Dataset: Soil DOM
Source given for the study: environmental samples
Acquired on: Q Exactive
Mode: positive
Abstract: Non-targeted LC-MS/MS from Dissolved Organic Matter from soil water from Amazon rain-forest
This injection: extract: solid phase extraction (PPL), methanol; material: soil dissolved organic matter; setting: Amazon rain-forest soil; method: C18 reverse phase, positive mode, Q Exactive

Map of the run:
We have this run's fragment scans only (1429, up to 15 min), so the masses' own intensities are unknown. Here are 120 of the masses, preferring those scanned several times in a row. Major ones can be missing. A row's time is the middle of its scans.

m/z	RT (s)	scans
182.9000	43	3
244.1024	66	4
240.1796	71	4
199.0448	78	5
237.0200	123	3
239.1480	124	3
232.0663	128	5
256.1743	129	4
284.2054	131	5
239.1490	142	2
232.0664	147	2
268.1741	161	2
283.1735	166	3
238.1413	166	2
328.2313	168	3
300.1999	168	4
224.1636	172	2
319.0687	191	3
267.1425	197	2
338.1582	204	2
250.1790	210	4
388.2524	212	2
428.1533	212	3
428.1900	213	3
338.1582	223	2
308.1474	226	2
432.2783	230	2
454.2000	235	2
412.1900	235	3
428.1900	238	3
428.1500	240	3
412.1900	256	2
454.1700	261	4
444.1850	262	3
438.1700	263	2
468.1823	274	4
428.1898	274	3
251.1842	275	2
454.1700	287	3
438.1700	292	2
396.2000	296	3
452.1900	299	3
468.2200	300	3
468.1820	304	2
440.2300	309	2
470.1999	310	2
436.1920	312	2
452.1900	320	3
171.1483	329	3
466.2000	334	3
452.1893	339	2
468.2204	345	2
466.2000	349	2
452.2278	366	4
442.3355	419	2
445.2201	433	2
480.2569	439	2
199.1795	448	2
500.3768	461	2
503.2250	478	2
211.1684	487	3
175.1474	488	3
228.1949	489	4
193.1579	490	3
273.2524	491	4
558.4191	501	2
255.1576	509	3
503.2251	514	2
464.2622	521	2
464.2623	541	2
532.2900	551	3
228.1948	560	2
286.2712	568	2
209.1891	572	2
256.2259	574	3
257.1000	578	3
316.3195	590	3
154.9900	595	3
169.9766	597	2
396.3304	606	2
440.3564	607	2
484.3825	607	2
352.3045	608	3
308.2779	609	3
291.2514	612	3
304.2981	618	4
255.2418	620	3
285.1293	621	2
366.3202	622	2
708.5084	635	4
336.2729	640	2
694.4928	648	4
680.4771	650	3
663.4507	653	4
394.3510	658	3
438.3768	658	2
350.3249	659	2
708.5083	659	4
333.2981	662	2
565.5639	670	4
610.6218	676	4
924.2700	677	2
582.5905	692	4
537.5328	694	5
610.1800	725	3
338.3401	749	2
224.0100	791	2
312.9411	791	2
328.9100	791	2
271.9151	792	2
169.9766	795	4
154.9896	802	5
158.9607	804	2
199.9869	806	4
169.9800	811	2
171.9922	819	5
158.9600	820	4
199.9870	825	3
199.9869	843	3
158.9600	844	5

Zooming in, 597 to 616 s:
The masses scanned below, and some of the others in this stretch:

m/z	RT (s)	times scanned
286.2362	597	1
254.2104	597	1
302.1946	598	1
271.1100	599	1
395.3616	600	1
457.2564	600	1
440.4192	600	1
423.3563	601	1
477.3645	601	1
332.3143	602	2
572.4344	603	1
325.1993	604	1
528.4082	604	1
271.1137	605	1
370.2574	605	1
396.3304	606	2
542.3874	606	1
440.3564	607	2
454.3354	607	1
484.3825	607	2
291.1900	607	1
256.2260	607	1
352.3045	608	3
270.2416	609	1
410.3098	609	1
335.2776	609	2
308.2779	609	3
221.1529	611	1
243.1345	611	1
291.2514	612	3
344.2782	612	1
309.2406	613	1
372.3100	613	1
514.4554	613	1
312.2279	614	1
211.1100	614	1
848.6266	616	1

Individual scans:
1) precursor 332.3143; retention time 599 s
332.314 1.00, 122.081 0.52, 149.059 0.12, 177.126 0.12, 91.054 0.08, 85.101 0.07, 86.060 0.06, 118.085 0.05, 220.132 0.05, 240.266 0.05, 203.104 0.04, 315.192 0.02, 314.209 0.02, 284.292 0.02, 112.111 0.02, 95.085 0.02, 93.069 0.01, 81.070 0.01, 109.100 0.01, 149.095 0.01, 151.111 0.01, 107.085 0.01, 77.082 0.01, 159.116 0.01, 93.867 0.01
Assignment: Tentative composition C19H42NO3+. This scan alone may not settle the call.
Annotated peaks: 332.314 precursor; 122.081 C4H12NO3+; 118.085 C5H12NO2+; 91.054 C7H7+; 86.060 C4H8NO+; 85.101 C6H13+
Candidates for C19H42NO3 [M]+, with the chance of each: CCCCCCCCCCCCCCC[N+](O)(CCO)CCO (in silico) (10%); something else (90%)

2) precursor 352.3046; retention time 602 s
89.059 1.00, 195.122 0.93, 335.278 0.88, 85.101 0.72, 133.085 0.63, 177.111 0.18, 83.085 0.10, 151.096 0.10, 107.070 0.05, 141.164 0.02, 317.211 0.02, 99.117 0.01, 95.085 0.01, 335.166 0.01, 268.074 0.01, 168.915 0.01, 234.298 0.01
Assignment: Likely formula C18H38O5 ([M+NH4]+, ion C18H42NO5+). Likely class: Organooxygen compounds.
Annotated peaks: 335.278 C18H39O5+ (NH3 lost); 195.122 C8H19O5+; 151.096 C6H15O4+; 107.070 C4H11O3+; 85.101 C6H13+; 83.085 C6H11+
Candidates for C18H38O5 [M+NH4]+, with the chance of each: 2-[2-[2-(2-decoxyethoxy)ethoxy]ethoxy]ethanol, CCCCCCCCCCOCCOCCOCCOCCO (37%); 2-[2-[2-[2-(8-methylnonoxy)ethoxy]ethoxy]ethoxy]ethanol, CC(C)CCCCCCCOCCOCCOCCOCCO (5%); something else (58%)

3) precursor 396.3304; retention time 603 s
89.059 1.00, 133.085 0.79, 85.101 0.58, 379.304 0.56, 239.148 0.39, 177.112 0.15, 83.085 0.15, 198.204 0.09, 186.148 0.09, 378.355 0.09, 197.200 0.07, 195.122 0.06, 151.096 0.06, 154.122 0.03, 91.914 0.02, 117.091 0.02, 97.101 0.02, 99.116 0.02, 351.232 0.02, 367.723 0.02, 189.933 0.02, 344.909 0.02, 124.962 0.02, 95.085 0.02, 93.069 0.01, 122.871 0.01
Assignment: Likely formula C20H42O6 ([M+NH4]+, ion C20H46NO6+). Likely class: Organooxygen compounds.
Annotated peaks: 379.304 C20H43O6+ (NH3 lost); 239.148 C10H23O6+; 195.122 C8H19O5+; 186.148 C10H20NO2+; 177.112 C8H17O4+; 151.096 C6H15O4+; 133.085 C6H13O3+; 89.059 C4H9O2+; 85.101 C6H13+; 83.085 C6H11+
Candidates for C20H42O6 [M+NH4]+, with the chance of each: 2-[2-[2-[2-(2-decoxyethoxy)ethoxy]ethoxy]ethoxy]ethanol, CCCCCCCCCCOCCOCCOCCOCCOCCO (52%); CCCCC(C)CCCCOCCOCCOCCOCCOCCO (6%); CCCCCCC(C)CCOCCOCCOCCOCCOCCO (5%); CC(C)CCCCCCCOCCOCCOCCOCCOCCO (4%); CCCCCC(C)CCCOCCOCCOCCOCCOCCO (4%); something else (29%)

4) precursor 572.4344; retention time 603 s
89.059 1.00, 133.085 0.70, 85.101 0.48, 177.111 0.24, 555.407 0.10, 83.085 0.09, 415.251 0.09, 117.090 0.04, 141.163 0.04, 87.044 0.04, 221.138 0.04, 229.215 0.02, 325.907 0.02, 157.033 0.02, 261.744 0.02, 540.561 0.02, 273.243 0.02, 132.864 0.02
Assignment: Tentatively CCCCCCCCCCOCCOCCOCCOCCOCCOCCOCCOCCOCCO or a related isomer (C28H58O10, [M+NH4]+). Likely class: Organooxygen compounds.
Annotated peaks: 555.407 C28H59O10+ (NH3 lost); 415.251 C18H39O10+; 177.111 C8H17O4+; 141.163 C10H21+; 133.085 C6H13O3+; 117.090 C6H13O2+; 89.059 C4H9O2+; 85.101 C6H13+; 83.085 C6H11+

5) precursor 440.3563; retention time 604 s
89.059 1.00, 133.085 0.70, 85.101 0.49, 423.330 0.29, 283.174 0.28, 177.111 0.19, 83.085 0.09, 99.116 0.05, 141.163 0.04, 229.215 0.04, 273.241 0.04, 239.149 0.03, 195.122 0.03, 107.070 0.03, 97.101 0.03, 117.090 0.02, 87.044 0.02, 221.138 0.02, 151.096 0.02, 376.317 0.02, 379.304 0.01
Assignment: Likely formula C22H46O7 ([M+NH4]+, ion C22H50NO7+). Likely class: Organooxygen compounds.
Annotated peaks: 423.330 C22H47O7+ (NH3 lost); 283.174 C12H27O7+; 177.111 C8H17O4+; 141.163 C10H21+; 133.085 C6H13O3+; 99.116 C7H15+; 89.059 C4H9O2+; 85.101 C6H13+; 83.085 C6H11+
Candidates for C22H46O7 [M+NH4]+, with the chance of each: CCCCCCCCCCOCCOCCOCCOCCOCCOCCO (45%); CC(C)CCCCCCCOCCOCCOCCOCCOCCOCCO (6%); something else (49%)

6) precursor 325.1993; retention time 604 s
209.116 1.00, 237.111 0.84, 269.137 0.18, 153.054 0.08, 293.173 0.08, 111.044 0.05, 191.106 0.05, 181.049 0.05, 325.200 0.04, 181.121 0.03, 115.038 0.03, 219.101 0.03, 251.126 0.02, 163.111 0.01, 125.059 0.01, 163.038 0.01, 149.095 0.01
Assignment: Tentative composition C18H29O5+.
Annotated peaks: 325.200 precursor; 293.173 C17H25O4+ (CH4O lost); 269.137 C14H21O5+ (C4H8 lost); 237.111 C13H17O4+ (C5H12O lost); 209.116 C12H17O3+; 191.106 C12H15O2+; 181.049 C9H9O4+; 153.054 C8H9O3+; 111.044 C6H7O2+

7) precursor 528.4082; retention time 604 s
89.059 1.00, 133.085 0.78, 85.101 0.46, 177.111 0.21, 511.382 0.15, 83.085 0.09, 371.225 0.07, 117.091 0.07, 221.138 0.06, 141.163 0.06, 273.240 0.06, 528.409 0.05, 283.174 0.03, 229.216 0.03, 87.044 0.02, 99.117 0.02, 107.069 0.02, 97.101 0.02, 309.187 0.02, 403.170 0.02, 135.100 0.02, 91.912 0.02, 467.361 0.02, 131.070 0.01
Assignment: Tentatively CCCCCCCCCCOCCOCCOCCOCCOCCOCCOCCOCCO or a related isomer (C26H54O9, [M+NH4]+). Likely class: Organooxygen compounds.
Annotated peaks: 528.409 precursor; 511.382 C26H55O9+ (NH3 lost); 371.225 C16H35O9+; 273.240 C16H33O3+; 221.138 C10H21O5+; 177.111 C8H17O4+; 141.163 C10H21+; 133.085 C6H13O3+; 117.091 C6H13O2+; 89.059 C4H9O2+; 85.101 C6H13+; 83.085 C6H11+

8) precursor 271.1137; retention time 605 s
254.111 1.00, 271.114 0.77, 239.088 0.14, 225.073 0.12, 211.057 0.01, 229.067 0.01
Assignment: Losses from the precursor: CH4O to 239.088, C2H6O to 225.073. Tentative formulas, best first: C17H19OS+, score 0.77; C11H20NaO6+, score 0.11. Assuming C17H19OS+: fragments: 239.088 C16H15S+, 225.073 C15H13S+.

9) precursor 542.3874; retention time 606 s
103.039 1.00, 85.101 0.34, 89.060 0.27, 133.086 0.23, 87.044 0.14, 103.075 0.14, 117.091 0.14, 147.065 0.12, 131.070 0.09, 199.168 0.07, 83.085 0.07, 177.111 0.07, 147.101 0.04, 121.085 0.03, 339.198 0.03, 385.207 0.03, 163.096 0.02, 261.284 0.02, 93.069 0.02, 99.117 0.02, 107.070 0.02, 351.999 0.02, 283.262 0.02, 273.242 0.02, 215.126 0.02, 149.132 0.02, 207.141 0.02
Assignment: Tentatively CCCCCCCCCCOCCOCCOCCOCCOCCOCCOCCOCC(=O)O or a related isomer (C26H52O10, [M+NH4]+).
Annotated peaks: 199.168 C12H23O2+; 177.111 C8H17O4+; 147.065 C6H11O4+; 133.086 C6H13O3+; 131.070 C6H11O3+; 117.091 C6H13O2+; 103.075 C5H11O2+; 103.039 C4H7O3+; 89.060 C4H9O2+; 87.044 C4H7O2+; 85.101 C6H13+; 83.085 C6H11+

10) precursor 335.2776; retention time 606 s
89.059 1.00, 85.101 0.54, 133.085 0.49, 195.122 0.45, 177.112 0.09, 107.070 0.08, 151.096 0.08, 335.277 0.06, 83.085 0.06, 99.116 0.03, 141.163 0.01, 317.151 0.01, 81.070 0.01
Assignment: Comes out with scan 2, and together they fit one molecule, C18H38O5, as [M+NH4]+ there and [M+H]+ here. The ion is then C18H39O5+.
Annotated peaks: 335.277 precursor; 195.122 C8H19O5+; 151.096 C6H15O4+; 107.070 C4H11O3+; 85.101 C6H13+; 83.085 C6H11+

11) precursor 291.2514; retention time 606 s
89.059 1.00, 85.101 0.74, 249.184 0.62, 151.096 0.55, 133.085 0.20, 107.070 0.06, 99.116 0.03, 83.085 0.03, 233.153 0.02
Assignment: Likely formula C16H34O4 ([M+H]+, ion C16H35O4+). Likely class: Organooxygen compounds.
Annotated peaks: 151.096 C6H15O4+; 107.070 C4H11O3+; 85.101 C6H13+
Candidates for C16H34O4 [M+H]+, with the chance of each: 2-[2-(2-decoxyethoxy)ethoxy]ethanol, CCCCCCCCCCOCCOCCOCCO (23%); 2-[2-[2-(8-methylnonoxy)ethoxy]ethoxy]ethanol, CC(C)CCCCCCCOCCOCCOCCO (8%); something else (69%)

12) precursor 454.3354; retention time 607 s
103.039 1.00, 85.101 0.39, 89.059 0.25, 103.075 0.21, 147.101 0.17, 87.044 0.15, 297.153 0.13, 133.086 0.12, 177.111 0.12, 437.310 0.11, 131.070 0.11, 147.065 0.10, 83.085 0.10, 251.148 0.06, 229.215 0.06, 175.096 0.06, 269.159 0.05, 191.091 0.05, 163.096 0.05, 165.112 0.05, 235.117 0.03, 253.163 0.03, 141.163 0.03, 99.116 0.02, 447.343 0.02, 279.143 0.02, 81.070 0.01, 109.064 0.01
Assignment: Tentatively CCCCCCCCCCOCCOCCOCCOCCOCCOCC(=O)O or a related isomer (C22H44O8, [M+NH4]+). Likely class: Carboxylic acids and derivatives.
Annotated peaks: 437.310 C22H45O8+ (NH3 lost); 297.153 C12H25O8+; 251.148 C11H23O6+; 229.215 C14H29O2+; 191.091 C8H15O5+; 177.111 C8H17O4+; 175.096 C8H15O4+; 165.112 C7H17O4+; 163.096 C7H15O4+; 147.101 C7H15O3+; 147.065 C6H11O4+; 133.086 C6H13O3+; 131.070 C6H11O3+; 103.075 C5H11O2+; 103.039 C4H7O3+; 89.059 C4H9O2+; 87.044 C4H7O2+; 85.101 C6H13+; 83.085 C6H11+

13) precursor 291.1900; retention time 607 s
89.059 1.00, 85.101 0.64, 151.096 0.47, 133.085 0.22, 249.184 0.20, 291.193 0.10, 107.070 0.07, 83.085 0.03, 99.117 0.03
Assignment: By mass alone: 151.096 C6H15O4+, 133.085 C6H13O3+, 107.070 C4H11O3+, 89.059 C4H9O2+, 85.101 C6H13+.

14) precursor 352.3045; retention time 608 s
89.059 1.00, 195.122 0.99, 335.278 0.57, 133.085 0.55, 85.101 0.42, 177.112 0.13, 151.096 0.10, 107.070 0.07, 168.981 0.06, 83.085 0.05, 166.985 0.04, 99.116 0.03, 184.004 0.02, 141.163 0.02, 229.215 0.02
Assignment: Likely formula C18H38O5 ([M+NH4]+, ion C18H42NO5+). Likely class: Organooxygen compounds.
Annotated peaks: 335.278 C18H39O5+ (NH3 lost); 195.122 C8H19O5+; 151.096 C6H15O4+; 107.070 C4H11O3+; 85.101 C6H13+; 83.085 C6H11+
Candidates for C18H38O5 [M+NH4]+, with the chance of each: 2-[2-[2-(2-decoxyethoxy)ethoxy]ethoxy]ethanol, CCCCCCCCCCOCCOCCOCCOCCO (37%); 2-[2-[2-[2-(8-methylnonoxy)ethoxy]ethoxy]ethoxy]ethanol, CC(C)CCCCCCCOCCOCCOCCOCCO (5%); something else (58%)

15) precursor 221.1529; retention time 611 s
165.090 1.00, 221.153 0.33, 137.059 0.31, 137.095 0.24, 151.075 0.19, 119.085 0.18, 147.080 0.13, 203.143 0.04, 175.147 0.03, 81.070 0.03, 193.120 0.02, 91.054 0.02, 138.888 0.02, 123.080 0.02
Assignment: Ion formula C14H21O2+; adduct and structure open.
Annotated peaks: 221.153 precursor; 165.090 C10H13O2+ (C4H8 lost); 151.075 C9H11O2+ (C5H10 lost); 147.080 C10H11O+ (C4H10O lost); 137.095 C9H13O+ (C5H8O lost); 137.059 C8H9O2+ (C6H12 lost); 119.085 C9H11+

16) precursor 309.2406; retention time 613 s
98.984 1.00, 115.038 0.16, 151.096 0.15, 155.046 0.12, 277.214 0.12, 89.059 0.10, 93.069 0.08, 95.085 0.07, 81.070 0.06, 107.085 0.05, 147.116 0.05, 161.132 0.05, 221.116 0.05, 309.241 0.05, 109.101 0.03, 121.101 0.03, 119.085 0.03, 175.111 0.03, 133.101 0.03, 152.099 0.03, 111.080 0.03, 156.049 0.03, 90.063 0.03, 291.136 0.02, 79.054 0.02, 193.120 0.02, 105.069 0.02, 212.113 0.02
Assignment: Tentative composition C19H33O3+. This ion alone may not settle the call. Some main peaks are unassigned, so the spectrum may be mixed.

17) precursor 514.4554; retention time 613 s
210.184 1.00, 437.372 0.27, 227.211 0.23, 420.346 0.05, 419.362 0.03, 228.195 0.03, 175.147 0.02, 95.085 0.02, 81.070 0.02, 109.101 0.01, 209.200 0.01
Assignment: Tentative formulas, best first: C29H60N3O4+, score 0.26.

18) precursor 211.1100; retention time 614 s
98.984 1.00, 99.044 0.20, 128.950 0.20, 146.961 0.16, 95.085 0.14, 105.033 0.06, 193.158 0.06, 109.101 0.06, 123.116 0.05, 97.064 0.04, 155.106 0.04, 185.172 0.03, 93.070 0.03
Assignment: By mass alone: 123.116 C9H15+, 109.101 C8H13+, 95.085 C7H11+.

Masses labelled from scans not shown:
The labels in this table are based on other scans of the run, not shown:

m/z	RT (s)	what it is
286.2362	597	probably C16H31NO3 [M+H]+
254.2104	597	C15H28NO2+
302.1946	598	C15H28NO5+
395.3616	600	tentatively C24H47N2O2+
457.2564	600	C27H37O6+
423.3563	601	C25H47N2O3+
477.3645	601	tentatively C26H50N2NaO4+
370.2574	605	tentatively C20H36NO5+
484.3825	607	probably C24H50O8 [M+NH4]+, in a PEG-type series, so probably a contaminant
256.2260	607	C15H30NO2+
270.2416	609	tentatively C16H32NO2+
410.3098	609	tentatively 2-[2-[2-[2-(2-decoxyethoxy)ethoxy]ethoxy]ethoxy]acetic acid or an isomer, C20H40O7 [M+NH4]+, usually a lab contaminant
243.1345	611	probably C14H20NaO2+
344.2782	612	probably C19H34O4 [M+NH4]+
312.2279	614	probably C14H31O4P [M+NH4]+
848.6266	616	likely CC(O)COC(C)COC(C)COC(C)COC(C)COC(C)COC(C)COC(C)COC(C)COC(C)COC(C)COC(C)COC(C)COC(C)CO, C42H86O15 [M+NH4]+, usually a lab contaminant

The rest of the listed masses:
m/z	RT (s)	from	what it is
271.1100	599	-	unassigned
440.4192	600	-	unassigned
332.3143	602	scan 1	tentatively C19H42NO3+
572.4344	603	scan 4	tentatively CCCCCCCCCCOCCOCCOCCOCCOCCOCCOCCOCCOCCO or an isomer, C28H58O10 [M+NH4]+, usually a lab contaminant
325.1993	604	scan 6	tentatively C18H29O5+
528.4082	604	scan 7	tentatively CCCCCCCCCCOCCOCCOCCOCCOCCOCCOCCOCCO or an isomer, C26H54O9 [M+NH4]+, usually a lab contaminant
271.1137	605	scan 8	unassigned
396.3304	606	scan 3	probably C20H42O6 [M+NH4]+, in a PEG-type series, so probably a contaminant
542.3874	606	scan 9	tentatively CCCCCCCCCCOCCOCCOCCOCCOCCOCCOCCOCC(=O)O or an isomer, C26H52O10 [M+NH4]+, usually a lab contaminant
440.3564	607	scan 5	probably C22H46O7 [M+NH4]+, in a PEG-type series, so probably a contaminant
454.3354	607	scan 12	tentatively CCCCCCCCCCOCCOCCOCCOCCOCCOCC(=O)O or an isomer, C22H44O8 [M+NH4]+, usually a lab contaminant
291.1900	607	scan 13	unassigned
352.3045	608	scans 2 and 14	probably C18H38O5 [M+NH4]+, in a PEG-type series, so probably a contaminant
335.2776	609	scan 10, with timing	probably [M+H]+ of the molecule that gives 352.3045 (C18H38O5), in a PEG-type series, so probably a contaminant
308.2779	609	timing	probably [M+NH4]+ of the molecule that gives 291.2514 (C16H34O4)
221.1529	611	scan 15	C14H21O2+
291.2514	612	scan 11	probably C16H34O4 [M+H]+
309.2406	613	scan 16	tentatively C19H33O3+ (the spectrum may be mixed)
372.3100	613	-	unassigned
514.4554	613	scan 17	unassigned
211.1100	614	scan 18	unassigned

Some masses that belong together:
- At 608 s, 2 masses probably come from one molecule, C18H38O5, in a PEG-type series, so probably a contaminant: 352.3045 [M+NH4]+ and 335.2776 [M+H]+.
- At 612 s, 2 masses probably come from one molecule, C16H34O4: 291.2514 [M+H]+ and 308.2779 [M+NH4]+.